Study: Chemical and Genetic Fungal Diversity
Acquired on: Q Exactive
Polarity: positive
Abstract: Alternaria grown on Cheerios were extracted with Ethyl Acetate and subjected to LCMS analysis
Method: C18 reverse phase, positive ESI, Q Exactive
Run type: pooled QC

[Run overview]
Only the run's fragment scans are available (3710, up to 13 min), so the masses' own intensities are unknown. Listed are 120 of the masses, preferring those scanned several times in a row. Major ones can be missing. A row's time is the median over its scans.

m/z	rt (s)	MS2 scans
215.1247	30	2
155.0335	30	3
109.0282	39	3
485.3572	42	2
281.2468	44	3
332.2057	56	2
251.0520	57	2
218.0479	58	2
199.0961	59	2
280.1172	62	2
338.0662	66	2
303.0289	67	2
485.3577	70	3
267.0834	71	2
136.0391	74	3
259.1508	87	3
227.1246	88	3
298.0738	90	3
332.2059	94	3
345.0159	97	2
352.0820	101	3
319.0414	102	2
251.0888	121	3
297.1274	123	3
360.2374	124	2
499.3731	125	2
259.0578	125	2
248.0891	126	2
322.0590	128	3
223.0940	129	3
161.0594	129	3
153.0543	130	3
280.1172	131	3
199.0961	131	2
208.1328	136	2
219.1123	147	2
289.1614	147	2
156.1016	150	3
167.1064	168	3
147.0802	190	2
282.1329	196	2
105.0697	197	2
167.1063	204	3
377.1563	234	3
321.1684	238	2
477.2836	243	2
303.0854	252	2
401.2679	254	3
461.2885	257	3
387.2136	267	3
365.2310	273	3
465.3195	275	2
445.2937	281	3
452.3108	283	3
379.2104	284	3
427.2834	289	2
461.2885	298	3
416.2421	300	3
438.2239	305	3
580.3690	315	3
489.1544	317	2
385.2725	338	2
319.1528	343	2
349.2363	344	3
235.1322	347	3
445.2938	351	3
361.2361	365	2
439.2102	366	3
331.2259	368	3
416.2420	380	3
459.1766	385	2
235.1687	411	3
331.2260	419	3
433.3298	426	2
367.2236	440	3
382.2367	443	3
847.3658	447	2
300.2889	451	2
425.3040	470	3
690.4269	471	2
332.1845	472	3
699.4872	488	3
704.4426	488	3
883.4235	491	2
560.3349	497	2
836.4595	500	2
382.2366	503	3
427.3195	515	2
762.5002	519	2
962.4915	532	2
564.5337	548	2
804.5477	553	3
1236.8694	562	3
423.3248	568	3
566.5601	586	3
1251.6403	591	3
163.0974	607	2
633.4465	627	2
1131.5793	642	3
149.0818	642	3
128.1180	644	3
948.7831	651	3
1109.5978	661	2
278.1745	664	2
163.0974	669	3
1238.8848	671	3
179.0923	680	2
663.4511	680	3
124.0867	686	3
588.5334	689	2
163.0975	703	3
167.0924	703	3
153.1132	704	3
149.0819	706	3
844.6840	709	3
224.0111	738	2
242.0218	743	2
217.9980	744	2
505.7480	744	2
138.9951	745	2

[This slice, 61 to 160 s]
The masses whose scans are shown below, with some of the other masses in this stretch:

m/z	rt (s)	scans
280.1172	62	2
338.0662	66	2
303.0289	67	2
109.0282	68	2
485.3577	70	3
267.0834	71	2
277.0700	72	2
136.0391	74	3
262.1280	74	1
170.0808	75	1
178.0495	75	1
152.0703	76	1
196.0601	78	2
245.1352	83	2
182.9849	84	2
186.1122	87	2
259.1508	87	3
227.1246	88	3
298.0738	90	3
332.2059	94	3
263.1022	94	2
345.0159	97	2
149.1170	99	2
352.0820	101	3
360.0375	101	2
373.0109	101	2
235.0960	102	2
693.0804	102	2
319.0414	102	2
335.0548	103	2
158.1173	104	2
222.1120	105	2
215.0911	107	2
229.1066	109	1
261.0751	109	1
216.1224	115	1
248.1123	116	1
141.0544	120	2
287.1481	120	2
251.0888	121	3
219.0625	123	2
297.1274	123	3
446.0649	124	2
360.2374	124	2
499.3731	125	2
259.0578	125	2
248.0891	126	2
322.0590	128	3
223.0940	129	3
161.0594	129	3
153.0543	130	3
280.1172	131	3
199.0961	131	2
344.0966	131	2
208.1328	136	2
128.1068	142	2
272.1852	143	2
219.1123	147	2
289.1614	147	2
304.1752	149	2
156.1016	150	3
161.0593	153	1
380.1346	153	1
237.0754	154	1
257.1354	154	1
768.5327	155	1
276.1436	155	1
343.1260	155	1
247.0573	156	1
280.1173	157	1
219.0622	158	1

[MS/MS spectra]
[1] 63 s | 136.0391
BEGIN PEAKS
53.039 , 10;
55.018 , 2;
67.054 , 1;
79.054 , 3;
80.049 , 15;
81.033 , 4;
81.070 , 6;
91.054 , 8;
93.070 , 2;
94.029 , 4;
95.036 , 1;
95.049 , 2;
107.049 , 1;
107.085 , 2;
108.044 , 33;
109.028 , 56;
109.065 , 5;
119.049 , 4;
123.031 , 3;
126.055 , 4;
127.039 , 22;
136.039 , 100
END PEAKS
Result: Ion formula C7H6NO2+; adduct and structure open.
Peak assignments:
- 136.039 C7H6NO2+ precursor
- 109.028 C6H5O2+ (loss of HCN)
- 108.044 C6H6NO+ (loss of CO)
- 94.029 C5H4NO+ (loss of C2H2O)
- 81.033 C5H5O+ (loss of C2HNO)
- 80.049 C5H6N+ (loss of C2O2)
- 53.039 C4H5+ (loss of C3HNO2)

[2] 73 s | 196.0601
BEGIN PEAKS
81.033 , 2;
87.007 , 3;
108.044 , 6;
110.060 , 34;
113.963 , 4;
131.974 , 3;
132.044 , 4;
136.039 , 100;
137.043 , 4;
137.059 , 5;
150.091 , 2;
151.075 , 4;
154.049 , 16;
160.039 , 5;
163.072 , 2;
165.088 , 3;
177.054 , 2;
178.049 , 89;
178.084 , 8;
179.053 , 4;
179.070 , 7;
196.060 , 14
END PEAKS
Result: Likely formula C9H9NO4 ([M+H]+, ion C9H10NO4+).
Peak assignments:
- 196.060 C9H10NO4+ precursor
- 178.049 C9H8NO3+ (loss of H2O)
- 160.039 C9H6NO2+ (loss of 2 H2O)
- 154.049 C7H8NO3+ (loss of C2H2O)
- 137.059 C8H9O2+ (loss of CHNO2)
- 136.039 C7H6NO2+ (loss of C2H4O2)
- 110.060 C6H8NO+ (loss of C3H2O3)
- 108.044 C6H6NO+ (loss of C3H4O3)

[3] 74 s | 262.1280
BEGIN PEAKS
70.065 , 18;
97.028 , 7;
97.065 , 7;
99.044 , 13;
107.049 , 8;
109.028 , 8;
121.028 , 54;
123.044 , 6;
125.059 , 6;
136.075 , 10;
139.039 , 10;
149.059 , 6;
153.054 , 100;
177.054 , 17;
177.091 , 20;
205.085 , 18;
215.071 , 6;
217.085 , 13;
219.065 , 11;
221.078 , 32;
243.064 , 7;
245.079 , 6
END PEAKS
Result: Likely formula C11H16O6 ([M+NH4]+, ion C11H20NO6+).
Peak assignments:
- 177.054 C10H9O3+
- 153.054 C8H9O3+
- 149.059 C9H9O2+
- 139.039 C7H7O3+
- 125.059 C7H9O2+
- 123.044 C7H7O2+
- 121.028 C7H5O2+
- 109.028 C6H5O2+
- 107.049 C7H7O+
- 99.044 C5H7O2+
- 97.065 C6H9O+
- 97.028 C5H5O2+

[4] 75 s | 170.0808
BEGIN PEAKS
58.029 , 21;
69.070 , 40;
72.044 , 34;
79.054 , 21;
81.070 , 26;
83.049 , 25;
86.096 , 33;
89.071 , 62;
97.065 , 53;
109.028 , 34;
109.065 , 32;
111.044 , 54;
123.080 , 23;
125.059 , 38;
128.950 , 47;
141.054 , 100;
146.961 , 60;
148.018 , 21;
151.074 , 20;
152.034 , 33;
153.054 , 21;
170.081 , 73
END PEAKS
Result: Ion formula C8H12NO3+; adduct and structure open.
Peak assignments:
- 170.081 C8H12NO3+ precursor
- 153.054 C8H9O3+ (loss of NH3)
- 141.054 C7H9O3+ (loss of CH3N)
- 125.059 C7H9O2+ (loss of CH3NO)
- 111.044 C6H7O2+ (loss of C2H5NO)
- 109.065 C7H9O+ (loss of CH3NO2)
- 109.028 C6H5O2+ (loss of C2H7NO)
- 97.065 C6H9O+ (loss of C2H3NO2)
- 86.096 C5H12N+ (loss of C3O3)
- 83.049 C5H7O+ (loss of C3H5NO2)
- 81.070 C6H9+ (loss of C2H3NO3)
- 79.054 C6H7+ (loss of C2H5NO3)
- 72.044 C3H6NO+ (loss of C5H6O2)
- 69.070 C5H9+
- 58.029 C2H4NO+

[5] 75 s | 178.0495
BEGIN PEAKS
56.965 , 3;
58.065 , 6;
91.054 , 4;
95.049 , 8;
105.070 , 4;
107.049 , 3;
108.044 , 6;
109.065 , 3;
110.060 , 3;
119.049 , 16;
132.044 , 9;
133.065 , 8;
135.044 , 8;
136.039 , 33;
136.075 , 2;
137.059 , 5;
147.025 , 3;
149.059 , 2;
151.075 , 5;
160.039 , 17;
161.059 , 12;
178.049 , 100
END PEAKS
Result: Elutes with scan 2, and together they fit one molecule, C9H9NO4, as [M+H]+ there and [M+H-H2O]+ here. So this ion is probably C9H8NO3+.
Peak assignments:
- 178.049 C9H8NO3+ precursor
- 160.039 C9H6NO2+ (loss of H2O)
- 136.039 C7H6NO2+ (loss of C2H2O)
- 135.044 C8H7O2+ (loss of HNCO)
- 132.044 C8H6NO+ (loss of CH2O2)
- 119.049 C8H7O+ (loss of CHNO2)
- 108.044 C6H6NO+ (loss of C3H2O2)
- 107.049 C7H7O+ (loss of C2HNO2)
- 95.049 C6H7O+ (loss of C3HNO2)
- 91.054 C7H7+ (loss of C2HNO3)

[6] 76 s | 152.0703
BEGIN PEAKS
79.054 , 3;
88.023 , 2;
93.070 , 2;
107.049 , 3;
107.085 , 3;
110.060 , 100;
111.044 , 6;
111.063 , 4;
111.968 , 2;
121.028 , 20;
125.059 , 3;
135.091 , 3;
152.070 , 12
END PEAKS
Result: Ion formula C8H10NO2+; adduct and structure open.
Peak assignments:
- 152.070 C8H10NO2+ precursor
- 121.028 C7H5O2+ (loss of CH5N)
- 111.044 C6H7O2+ (loss of C2H3N)
- 110.060 C6H8NO+ (loss of C2H2O)

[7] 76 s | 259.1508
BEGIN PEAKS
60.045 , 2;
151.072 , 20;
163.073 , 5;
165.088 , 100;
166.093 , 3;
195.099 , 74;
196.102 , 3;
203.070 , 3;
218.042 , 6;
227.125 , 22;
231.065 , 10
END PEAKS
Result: Likely formula C9H18N6O3 ([M+H]+, ion C9H19N6O3+). Likely class: Triazines.
Candidates for C9H18N6O3 [M+H]+, with the chance of each:
- COCNc1nc(NCOC)nc(NCOC)n1: 0.45
- COCNc1nc(N)nc(N(COC)COC)n1: 0.24
- none of these: 0.31
Peak assignments:
- 227.125 C8H15N6O2+ (loss of CH4O)
- 195.099 C7H11N6O+
- 165.088 C6H9N6+
- 163.073 C6H7N6+

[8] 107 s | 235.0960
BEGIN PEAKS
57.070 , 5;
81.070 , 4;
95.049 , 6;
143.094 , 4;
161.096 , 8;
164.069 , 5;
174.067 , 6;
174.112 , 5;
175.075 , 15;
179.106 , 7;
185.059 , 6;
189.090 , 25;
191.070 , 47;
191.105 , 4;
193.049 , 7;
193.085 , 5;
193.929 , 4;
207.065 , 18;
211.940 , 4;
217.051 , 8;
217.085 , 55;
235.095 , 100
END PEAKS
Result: Likely formula C13H14O4 ([M+H]+, ion C13H15O4+).
Peak assignments:
- 235.095 C13H15O4+ precursor
- 217.085 C13H13O3+ (loss of H2O)
- 207.065 C11H11O4+ (loss of C2H4)
- 193.085 C11H13O3+ (loss of C2H2O)
- 193.049 C10H9O4+ (loss of C3H6)
- 191.105 C12H15O2+ (loss of CO2)
- 191.070 C11H11O3+ (loss of C2H4O)
- 189.090 C12H13O2+ (loss of CH2O2)
- 185.059 C12H9O2+
- 179.106 C11H15O2+ (loss of C2O2)
- 175.075 C11H11O2+ (loss of C2H4O2)
- 174.067 C11H10O2+•
- 161.096 C11H13O+ (loss of C2H2O3)
- 95.049 C6H7O+
- 81.070 C6H9+
- 57.070 C4H9+

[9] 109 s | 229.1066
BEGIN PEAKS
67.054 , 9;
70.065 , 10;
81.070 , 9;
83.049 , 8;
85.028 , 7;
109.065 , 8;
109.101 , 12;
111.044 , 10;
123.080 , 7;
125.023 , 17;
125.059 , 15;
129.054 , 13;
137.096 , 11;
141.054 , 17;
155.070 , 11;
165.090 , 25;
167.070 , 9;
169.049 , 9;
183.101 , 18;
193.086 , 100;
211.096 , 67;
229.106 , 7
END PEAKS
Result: Level 4: C11H16O5 | [M+H]+.
Peak assignments:
- 229.106 C11H17O5+ precursor
- 211.096 C11H15O4+ (loss of H2O)
- 193.086 C11H13O3+ (loss of 2 H2O)
- 183.101 C10H15O3+ (loss of CH2O2)
- 169.049 C8H9O4+ (loss of C3H8O)
- 167.070 C9H11O3+ (loss of C2H6O2)
- 165.090 C10H13O2+ (loss of CH2O2 + H2O)
- 155.070 C8H11O3+ (loss of C3H6O2)
- 141.054 C7H9O3+ (loss of C4H8O2)
- 137.096 C9H13O+ (loss of C2H4O4)
- 129.054 C6H9O3+
- 125.059 C7H9O2+
- 125.023 C6H5O3+
- 123.080 C8H11O+
- 111.044 C6H7O2+
- 109.101 C8H13+
- 109.065 C7H9O+
- 85.028 C4H5O2+
- 83.049 C5H7O+
- 81.070 C6H9+
- 67.054 C5H7+

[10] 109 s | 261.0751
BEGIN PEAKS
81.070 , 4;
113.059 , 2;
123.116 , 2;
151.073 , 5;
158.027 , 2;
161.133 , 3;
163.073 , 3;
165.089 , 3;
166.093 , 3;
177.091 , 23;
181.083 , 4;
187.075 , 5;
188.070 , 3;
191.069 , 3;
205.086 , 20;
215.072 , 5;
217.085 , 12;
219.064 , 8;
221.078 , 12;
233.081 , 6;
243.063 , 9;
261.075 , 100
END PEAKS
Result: Ion formula C14H13O5+; adduct and structure open.
Candidates for C14H12O5 [M+H]+, with the chance of each:
- COc1cc(O)c2c(=O)oc3c(c2c1)C(=O)CC3C: 0.05
- 1-deoxyrubralactone, COc1cc(O)c2c(=O)oc3c(c2c1)C(C)CC3=O: 0.05
- 6-hydroxy-2,3,8-trimethyl-4-oxochromene-5,7-dicarbaldehyde, Cc1oc2c(C)c(C=O)c(O)c(C=O)c2c(=O)c1C: 0.04
- none of these: 0.86
Peak assignments:
- 261.075 C14H13O5+ precursor
- 233.081 C13H13O4+ (loss of CO)
- 219.064 C12H11O4+ (loss of C2H2O)
- 217.085 C13H13O3+ (loss of CO2)
- 205.086 C12H13O3+ (loss of C2O2)
- 191.069 C11H11O3+ (loss of C3H2O2)
- 187.075 C12H11O2+ (loss of C2H2O3)
- 177.091 C11H13O2+ (loss of C3O3)
- 113.059 C6H9O2+
- 81.070 C6H9+

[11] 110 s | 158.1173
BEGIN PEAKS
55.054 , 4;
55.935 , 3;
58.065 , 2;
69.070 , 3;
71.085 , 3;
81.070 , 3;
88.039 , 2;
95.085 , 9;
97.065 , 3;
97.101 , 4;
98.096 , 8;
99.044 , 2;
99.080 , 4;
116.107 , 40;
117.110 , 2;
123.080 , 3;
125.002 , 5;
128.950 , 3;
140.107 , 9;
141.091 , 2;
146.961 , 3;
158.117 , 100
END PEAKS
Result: Likely formula C8H15NO2 ([M+H]+, ion C8H16NO2+).
Peak assignments:
- 158.117 C8H16NO2+ precursor
- 141.091 C8H13O2+ (loss of NH3)
- 140.107 C8H14NO+ (loss of H2O)
- 123.080 C8H11O+ (loss of H2O + NH3)
- 116.107 C6H14NO+ (loss of C2H2O)
- 99.080 C6H11O+ (loss of C2H5NO)
- 99.044 C5H7O2+ (loss of C3H9N)
- 98.096 C6H12N+ (loss of C2H4O2)
- 97.101 C7H13+ (loss of CH3NO2)
- 97.065 C6H9O+ (loss of C2H7NO)
- 95.085 C7H11+ (loss of CH5NO2)
- 88.039 C3H6NO2+ (loss of C5H10)
- 81.070 C6H9+ (loss of C2H7NO2)
- 71.085 C5H11+ (loss of C3H5NO2)
- 69.070 C5H9+ (loss of C3H7NO2)
- 58.065 C3H8N+
- 55.054 C4H7+

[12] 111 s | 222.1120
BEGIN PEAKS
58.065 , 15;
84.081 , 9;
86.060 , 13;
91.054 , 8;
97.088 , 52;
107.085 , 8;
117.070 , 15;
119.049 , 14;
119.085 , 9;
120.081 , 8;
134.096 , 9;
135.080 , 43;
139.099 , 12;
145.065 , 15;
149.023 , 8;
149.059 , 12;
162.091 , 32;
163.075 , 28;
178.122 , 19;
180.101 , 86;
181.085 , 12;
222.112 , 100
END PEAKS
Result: Ion formula C12H16NO3+; adduct and structure open.
Peak assignments:
- 222.112 C12H16NO3+ precursor
- 181.085 C10H13O3+ (loss of C2H3N)
- 180.101 C10H14NO2+ (loss of C2H2O)
- 178.122 C11H16NO+ (loss of CO2)
- 163.075 C10H11O2+ (loss of C2H5NO)
- 162.091 C10H12NO+ (loss of C2H4O2)
- 149.059 C9H9O2+ (loss of C3H7NO)
- 149.023 C8H5O3+ (loss of C4H11N)
- 145.065 C10H9O+ (loss of C2H7NO2)
- 135.080 C9H11O+ (loss of C3H5NO2)
- 134.096 C9H12N+ (loss of C3H4O3)
- 120.081 C8H10N+
- 119.085 C9H11+
- 119.049 C8H7O+
- 117.070 C9H9+
- 107.085 C8H11+
- 91.054 C7H7+
- 86.060 C4H8NO+
- 84.081 C5H10N+
- 58.065 C3H8N+

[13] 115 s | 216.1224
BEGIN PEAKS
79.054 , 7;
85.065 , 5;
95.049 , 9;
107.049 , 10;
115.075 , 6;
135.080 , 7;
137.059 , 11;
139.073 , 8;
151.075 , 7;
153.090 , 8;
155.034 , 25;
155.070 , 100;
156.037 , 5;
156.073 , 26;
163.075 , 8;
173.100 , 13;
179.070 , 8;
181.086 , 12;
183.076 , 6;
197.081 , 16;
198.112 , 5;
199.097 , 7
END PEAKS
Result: Likely formula C10H14O4 ([M+NH4]+, ion C10H18NO4+).
Peak assignments:
- 199.097 C10H15O4+ (loss of NH3)
- 198.112 C10H16NO3+ (loss of H2O)
- 181.086 C10H13O3+ (loss of H2O + NH3)
- 163.075 C10H11O2+ (loss of 2 H2O + NH3)
- 155.070 C8H11O3+ (loss of C2H7NO)
- 153.090 C9H13O2+ (loss of CH5NO2)
- 151.075 C9H11O2+
- 137.059 C8H9O2+
- 135.080 C9H11O+
- 115.075 C6H11O2+
- 107.049 C7H7O+
- 95.049 C6H7O+
- 85.065 C5H9O+
- 79.054 C6H7+

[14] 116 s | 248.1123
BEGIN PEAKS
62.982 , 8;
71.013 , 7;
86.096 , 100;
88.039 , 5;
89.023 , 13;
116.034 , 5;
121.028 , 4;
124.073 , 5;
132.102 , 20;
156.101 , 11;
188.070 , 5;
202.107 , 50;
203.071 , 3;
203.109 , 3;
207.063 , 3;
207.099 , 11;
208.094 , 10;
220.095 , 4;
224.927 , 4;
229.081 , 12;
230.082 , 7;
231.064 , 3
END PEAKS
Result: Likely formula C10H17NO6 ([M+H]+, ion C10H18NO6+). Likely class: Carboxylic acids and derivatives.
Peak assignments:
- 202.107 C9H16NO4+ (loss of CH2O2)
- 156.101 C8H14NO2+ (loss of C2H4O4)
- 132.102 C6H14NO2+
- 116.034 C4H6NO3+
- 89.023 C3H5O3+
- 88.039 C3H6NO2+
- 86.096 C5H12N+
- 71.013 C3H3O2+

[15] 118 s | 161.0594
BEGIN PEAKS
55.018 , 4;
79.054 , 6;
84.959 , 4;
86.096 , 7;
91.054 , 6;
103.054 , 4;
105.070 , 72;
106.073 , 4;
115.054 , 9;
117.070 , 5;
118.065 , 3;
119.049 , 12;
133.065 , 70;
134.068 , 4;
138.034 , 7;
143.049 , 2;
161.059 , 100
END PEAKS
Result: Ion formula C10H9O2+; adduct and structure open.
Peak assignments:
- 161.059 C10H9O2+ precursor
- 133.065 C9H9O+ (loss of CO)
- 119.049 C8H7O+ (loss of C2H2O)
- 117.070 C9H9+ (loss of CO2)
- 115.054 C9H7+ (loss of CH2O2)
- 105.070 C8H9+ (loss of C2O2)
- 103.054 C8H7+ (loss of C2H2O2)
- 91.054 C7H7+ (loss of C3H2O2)
- 79.054 C6H7+ (loss of C4H2O2)
- 55.018 C3H3O+

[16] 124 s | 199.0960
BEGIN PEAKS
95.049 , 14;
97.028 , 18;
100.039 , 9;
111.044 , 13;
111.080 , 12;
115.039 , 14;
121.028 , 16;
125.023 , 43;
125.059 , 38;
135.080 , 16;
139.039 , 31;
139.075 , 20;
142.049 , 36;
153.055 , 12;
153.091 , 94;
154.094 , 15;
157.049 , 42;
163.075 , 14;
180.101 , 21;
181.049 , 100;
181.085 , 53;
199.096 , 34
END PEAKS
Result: Likely formula C10H14O4 ([M+H]+, ion C10H15O4+).
Peak assignments:
- 199.096 C10H15O4+ precursor
- 181.085 C10H13O3+ (loss of H2O)
- 163.075 C10H11O2+ (loss of 2 H2O)
- 157.049 C7H9O4+ (loss of C3H6)
- 153.091 C9H13O2+ (loss of CH2O2)
- 153.055 C8H9O3+ (loss of C2H6O)
- 139.075 C8H11O2+ (loss of C2H4O2)
- 139.039 C7H7O3+ (loss of C3H8O)
- 135.080 C9H11O+ (loss of CH2O2 + H2O)
- 125.059 C7H9O2+ (loss of C3H6O2)
- 125.023 C6H5O3+ (loss of C4H10O)
- 121.028 C7H5O2+
- 115.039 C5H7O3+ (loss of C5H8O)
- 111.080 C7H11O+ (loss of C3H4O3)
- 111.044 C6H7O2+ (loss of C4H8O2)
- 97.028 C5H5O2+
- 95.049 C6H7O+

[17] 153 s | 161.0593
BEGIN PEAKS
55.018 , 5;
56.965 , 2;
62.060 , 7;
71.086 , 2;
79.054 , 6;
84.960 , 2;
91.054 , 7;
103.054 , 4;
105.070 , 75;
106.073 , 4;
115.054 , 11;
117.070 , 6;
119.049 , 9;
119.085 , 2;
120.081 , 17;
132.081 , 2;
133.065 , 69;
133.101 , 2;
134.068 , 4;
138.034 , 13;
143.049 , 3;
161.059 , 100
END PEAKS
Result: Candidate ion formulas, none certain: C10H9O2+, score 0.94. Under C10H9O2+: assigned product ions: 133.065 C9H9O+, 119.049 C8H7O+, 117.070 C9H9+, 115.054 C9H7+, 105.070 C8H9+, 103.054 C8H7+, 91.054 C7H7+, 79.054 C6H7+, 55.018 C3H3O+. Precursor loses CO to 133.065, C2H2O to 119.049, CH2O2 to 115.054.

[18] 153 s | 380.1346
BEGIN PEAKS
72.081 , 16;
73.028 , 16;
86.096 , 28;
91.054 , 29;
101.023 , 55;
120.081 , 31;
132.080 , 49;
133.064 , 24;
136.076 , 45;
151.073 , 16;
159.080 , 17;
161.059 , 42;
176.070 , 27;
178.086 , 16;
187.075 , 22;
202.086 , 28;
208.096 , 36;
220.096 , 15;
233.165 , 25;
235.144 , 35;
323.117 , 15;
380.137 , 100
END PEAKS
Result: Low-mass fragments fit 136.076 C8H10NO+, 132.080 C9H10N+, 120.081 C8H10N+, 101.023 C4H5O3+, 91.054 C7H7+, 86.096 C5H12N+, 73.028 C3H5O2+, 72.081 C4H10N+.

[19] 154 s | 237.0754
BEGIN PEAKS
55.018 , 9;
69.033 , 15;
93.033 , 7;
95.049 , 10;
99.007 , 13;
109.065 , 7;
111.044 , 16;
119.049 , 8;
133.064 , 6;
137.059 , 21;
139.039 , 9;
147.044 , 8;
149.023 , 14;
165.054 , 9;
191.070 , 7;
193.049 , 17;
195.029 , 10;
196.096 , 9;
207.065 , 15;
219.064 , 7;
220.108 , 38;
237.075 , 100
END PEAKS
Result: Likely formula C12H12O5 ([M+H]+, ion C12H13O5+).
Candidates for C12H12O5 [M+H]+, with the chance of each:
- Radicinin, CC=Cc1cc2c(c(=O)o1)C(=O)C(O)C(C)O2: 0.22
- none of these: 0.78
Peak assignments:
- 237.075 C12H13O5+ precursor
- 219.064 C12H11O4+ (loss of H2O)
- 207.065 C11H11O4+ (loss of CH2O)
- 195.029 C9H7O5+ (loss of C3H6)
- 193.049 C10H9O4+ (loss of C2H4O)
- 191.070 C11H11O3+ (loss of CH2O2)
- 165.054 C9H9O3+ (loss of C3H4O2)
- 149.023 C8H5O3+ (loss of C4H8O2)
- 147.044 C9H7O2+ (loss of C3H6O3)
- 139.039 C7H7O3+ (loss of C5H6O2)
- 137.059 C8H9O2+
- 133.064 C9H9O+
- 119.049 C8H7O+
- 111.044 C6H7O2+
- 109.065 C7H9O+
- 99.007 C4H3O3+
- 95.049 C6H7O+
- 93.033 C6H5O+
- 69.033 C4H5O+
- 55.018 C3H3O+

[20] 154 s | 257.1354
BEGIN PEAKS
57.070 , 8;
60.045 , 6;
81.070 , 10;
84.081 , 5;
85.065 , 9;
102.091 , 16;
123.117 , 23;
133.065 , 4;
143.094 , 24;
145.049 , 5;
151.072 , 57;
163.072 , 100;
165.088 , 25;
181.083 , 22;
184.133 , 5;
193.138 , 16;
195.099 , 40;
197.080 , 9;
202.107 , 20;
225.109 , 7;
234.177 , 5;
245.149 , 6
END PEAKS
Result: Low-mass fragments fit 102.091 C5H12NO+, 85.065 C5H9O+, 81.070 C6H9+, 60.045 C2H6NO+, 57.070 C4H9+.

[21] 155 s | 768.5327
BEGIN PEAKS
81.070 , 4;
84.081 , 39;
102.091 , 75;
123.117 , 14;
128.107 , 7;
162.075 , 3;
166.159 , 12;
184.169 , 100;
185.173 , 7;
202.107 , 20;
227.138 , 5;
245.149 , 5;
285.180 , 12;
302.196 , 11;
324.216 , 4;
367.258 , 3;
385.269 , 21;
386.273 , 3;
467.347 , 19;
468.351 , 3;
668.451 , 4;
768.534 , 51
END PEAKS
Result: Low-mass fragments fit 166.159 C11H20N+, 128.107 C7H14NO+, 123.117 C9H15+, 102.091 C5H12NO+, 84.081 C5H10N+.

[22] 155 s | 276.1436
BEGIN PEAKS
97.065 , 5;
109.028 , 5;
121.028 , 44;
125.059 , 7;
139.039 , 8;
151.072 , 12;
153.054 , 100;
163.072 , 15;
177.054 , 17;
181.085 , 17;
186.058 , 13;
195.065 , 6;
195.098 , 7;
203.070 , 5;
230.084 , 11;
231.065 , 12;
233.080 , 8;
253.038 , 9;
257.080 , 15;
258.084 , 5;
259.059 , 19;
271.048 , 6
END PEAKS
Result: Likely formula C12H18O6 ([M+NH4]+, ion C12H22NO6+). Some main peaks are unassigned, so the spectrum may be mixed.

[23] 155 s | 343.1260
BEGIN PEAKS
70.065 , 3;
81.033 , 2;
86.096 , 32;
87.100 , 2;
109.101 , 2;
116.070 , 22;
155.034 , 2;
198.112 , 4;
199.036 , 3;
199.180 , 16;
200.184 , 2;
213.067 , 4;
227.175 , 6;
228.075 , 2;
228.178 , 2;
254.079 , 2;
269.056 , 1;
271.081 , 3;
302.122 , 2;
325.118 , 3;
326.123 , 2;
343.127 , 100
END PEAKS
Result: Ion formula probably C16H20N2NaO5+. This ion alone may not settle the call.
Peak assignments:
- 343.127 C16H20N2NaO5+ precursor
- 254.079 C13H13NNaO3+ (loss of C3H7NO2)
- 199.036 C10H8NaO3+
- 198.112 C10H16NO3+
- 155.034 C7H7O4+
- 116.070 C5H10NO2+
- 109.101 C8H13+
- 86.096 C5H12N+
- 81.033 C5H5O+
- 70.065 C4H8N+

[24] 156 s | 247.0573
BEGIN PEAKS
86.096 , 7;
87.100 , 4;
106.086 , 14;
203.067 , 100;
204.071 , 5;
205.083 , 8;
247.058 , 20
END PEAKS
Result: Ion formula probably C11H12NaO5+.
Peak assignments:
- 247.058 C11H12NaO5+ precursor
- 203.067 C10H12NaO3+ (loss of CO2)

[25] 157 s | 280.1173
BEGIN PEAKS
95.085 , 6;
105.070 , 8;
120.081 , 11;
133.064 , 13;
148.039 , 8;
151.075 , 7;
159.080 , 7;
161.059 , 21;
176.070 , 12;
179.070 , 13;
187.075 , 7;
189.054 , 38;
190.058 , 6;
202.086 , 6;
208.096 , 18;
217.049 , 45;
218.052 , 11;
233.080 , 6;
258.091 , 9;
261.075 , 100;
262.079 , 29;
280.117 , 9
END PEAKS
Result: Likely formula C14H14O5 ([M+NH4]+, ion C14H18NO5+).
Peak assignments:
- 280.117 C14H18NO5+ precursor
- 233.080 C13H13O4+ (loss of CH5NO)
- 217.049 C12H9O4+
- 208.096 C11H14NO3+ (loss of C3H4O2)
- 202.086 C12H12NO2+ (loss of C2H6O3)
- 189.054 C11H9O3+ (loss of C3H9NO2)
- 187.075 C12H11O2+ (loss of C2H7NO3)
- 179.070 C10H11O3+
- 176.070 C10H10NO2+
- 161.059 C10H9O2+
- 159.080 C11H11O+
- 151.075 C9H11O2+
- 133.064 C9H9O+
- 105.070 C8H9+
- 95.085 C7H11+

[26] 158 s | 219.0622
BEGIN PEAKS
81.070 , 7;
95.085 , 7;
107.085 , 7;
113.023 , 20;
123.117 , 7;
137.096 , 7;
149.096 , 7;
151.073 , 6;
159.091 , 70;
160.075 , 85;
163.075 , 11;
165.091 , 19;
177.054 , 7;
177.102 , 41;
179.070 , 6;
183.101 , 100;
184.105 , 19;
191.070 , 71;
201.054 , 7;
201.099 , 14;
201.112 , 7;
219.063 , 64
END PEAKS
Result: Likely formula C10H12O4 ([M+Na]+, ion C10H12NaO4+). Some main peaks are unassigned, so the spectrum may be mixed.

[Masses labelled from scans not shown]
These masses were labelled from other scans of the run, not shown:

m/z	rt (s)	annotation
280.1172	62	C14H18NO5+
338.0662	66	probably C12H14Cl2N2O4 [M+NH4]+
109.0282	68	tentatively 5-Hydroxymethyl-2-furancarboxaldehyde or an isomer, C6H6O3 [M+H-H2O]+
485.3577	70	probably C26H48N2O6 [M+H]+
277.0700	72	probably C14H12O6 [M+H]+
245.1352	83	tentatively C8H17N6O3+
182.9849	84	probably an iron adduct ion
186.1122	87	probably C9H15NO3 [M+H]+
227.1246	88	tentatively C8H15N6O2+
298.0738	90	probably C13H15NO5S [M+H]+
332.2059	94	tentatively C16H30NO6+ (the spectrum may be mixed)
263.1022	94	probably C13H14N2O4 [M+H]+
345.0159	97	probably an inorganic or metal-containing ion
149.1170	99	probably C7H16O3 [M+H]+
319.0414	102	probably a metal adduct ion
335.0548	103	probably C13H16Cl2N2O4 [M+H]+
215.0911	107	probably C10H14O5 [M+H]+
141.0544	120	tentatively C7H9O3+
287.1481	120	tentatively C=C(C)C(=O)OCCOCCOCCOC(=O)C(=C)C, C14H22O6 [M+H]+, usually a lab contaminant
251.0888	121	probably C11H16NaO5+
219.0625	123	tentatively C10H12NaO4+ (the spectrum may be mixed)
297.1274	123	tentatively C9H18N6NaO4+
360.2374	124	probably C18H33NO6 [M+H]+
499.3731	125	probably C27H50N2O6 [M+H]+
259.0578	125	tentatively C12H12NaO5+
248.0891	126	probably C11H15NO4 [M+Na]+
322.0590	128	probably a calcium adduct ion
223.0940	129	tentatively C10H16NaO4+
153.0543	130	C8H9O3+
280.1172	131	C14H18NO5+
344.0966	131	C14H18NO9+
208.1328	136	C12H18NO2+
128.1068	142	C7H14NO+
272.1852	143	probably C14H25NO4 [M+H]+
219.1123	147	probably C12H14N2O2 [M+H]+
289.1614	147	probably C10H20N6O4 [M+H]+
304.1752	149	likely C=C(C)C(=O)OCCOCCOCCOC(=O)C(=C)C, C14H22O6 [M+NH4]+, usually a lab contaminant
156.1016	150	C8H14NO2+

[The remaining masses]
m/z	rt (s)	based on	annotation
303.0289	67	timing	probably [M+H-H2O]+ of the molecule that gives 338.0662 (C12H14Cl2N2O4)
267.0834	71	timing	probably [M+Na]+ of the molecule that gives 262.1280 (C11H16O6)
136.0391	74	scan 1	C7H6NO2+
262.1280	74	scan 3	probably C11H16O6 [M+NH4]+
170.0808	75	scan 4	C8H12NO3+
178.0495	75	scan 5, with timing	probably [M+H-H2O]+ of the molecule that gives 196.0601 (C9H9NO4)
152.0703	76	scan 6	C8H10NO2+
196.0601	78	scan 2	probably C9H9NO4 [M+H]+
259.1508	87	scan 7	probably C9H18N6O3 [M+H]+
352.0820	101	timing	probably [M+NH4]+ of the molecule that gives 335.0548 (C13H16Cl2N2O4)
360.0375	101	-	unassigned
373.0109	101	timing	probably [M+K]+ of the molecule that gives 335.0548 (C13H16Cl2N2O4)
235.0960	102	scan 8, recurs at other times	probably C13H14O4 [M+H]+ (perhaps background, or a peak's tail)
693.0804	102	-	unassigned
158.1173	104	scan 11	probably C8H15NO2 [M+H]+
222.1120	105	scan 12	C12H16NO3+
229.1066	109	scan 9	probably C11H16O5 [M+H]+
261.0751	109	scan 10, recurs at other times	C14H13O5+ (perhaps background, or a peak's tail)
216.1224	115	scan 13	probably C10H14O4 [M+NH4]+
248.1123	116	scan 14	probably C10H17NO6 [M+H]+
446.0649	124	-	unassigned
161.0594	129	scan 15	C10H9O2+
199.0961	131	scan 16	probably C10H14O4 [M+H]+
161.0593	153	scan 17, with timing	probably [M+H-2H2O]+ of the molecule that gives 219.0622 (C10H12O4)
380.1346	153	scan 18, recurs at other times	unassigned (perhaps background, or a peak's tail)
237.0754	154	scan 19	probably C12H12O5 [M+H]+
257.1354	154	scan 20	unassigned
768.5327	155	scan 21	unassigned
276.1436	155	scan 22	probably C12H18O6 [M+NH4]+ (the spectrum may be mixed)
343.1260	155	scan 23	tentatively C16H20N2NaO5+
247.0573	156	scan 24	tentatively C11H12NaO5+
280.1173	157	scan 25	probably C14H14O5 [M+NH4]+
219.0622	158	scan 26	probably C10H12O4 [M+Na]+ (the spectrum may be mixed)

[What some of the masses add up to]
- At 66 s, 2 masses probably come from one molecule, C12H14Cl2N2O4: 338.0662 [M+NH4]+ and 303.0289 [M+H-H2O]+.
- At 74 s, 2 masses probably come from one molecule, C11H16O6: 262.1280 [M+NH4]+ and 267.0834 [M+Na]+.
- At 78 s, 2 masses probably come from one molecule, C9H9NO4: 196.0601 [M+H]+ and 178.0495 [M+H-H2O]+.
- At 103 s, 3 masses probably come from one molecule, C13H16Cl2N2O4: 335.0548 [M+H]+, 352.0820 [M+NH4]+ and 373.0109 [M+K]+.
- At 158 s, 2 masses probably come from one molecule, C10H12O4: 219.0622 [M+Na]+ and 161.0593 [M+H-2H2O]+.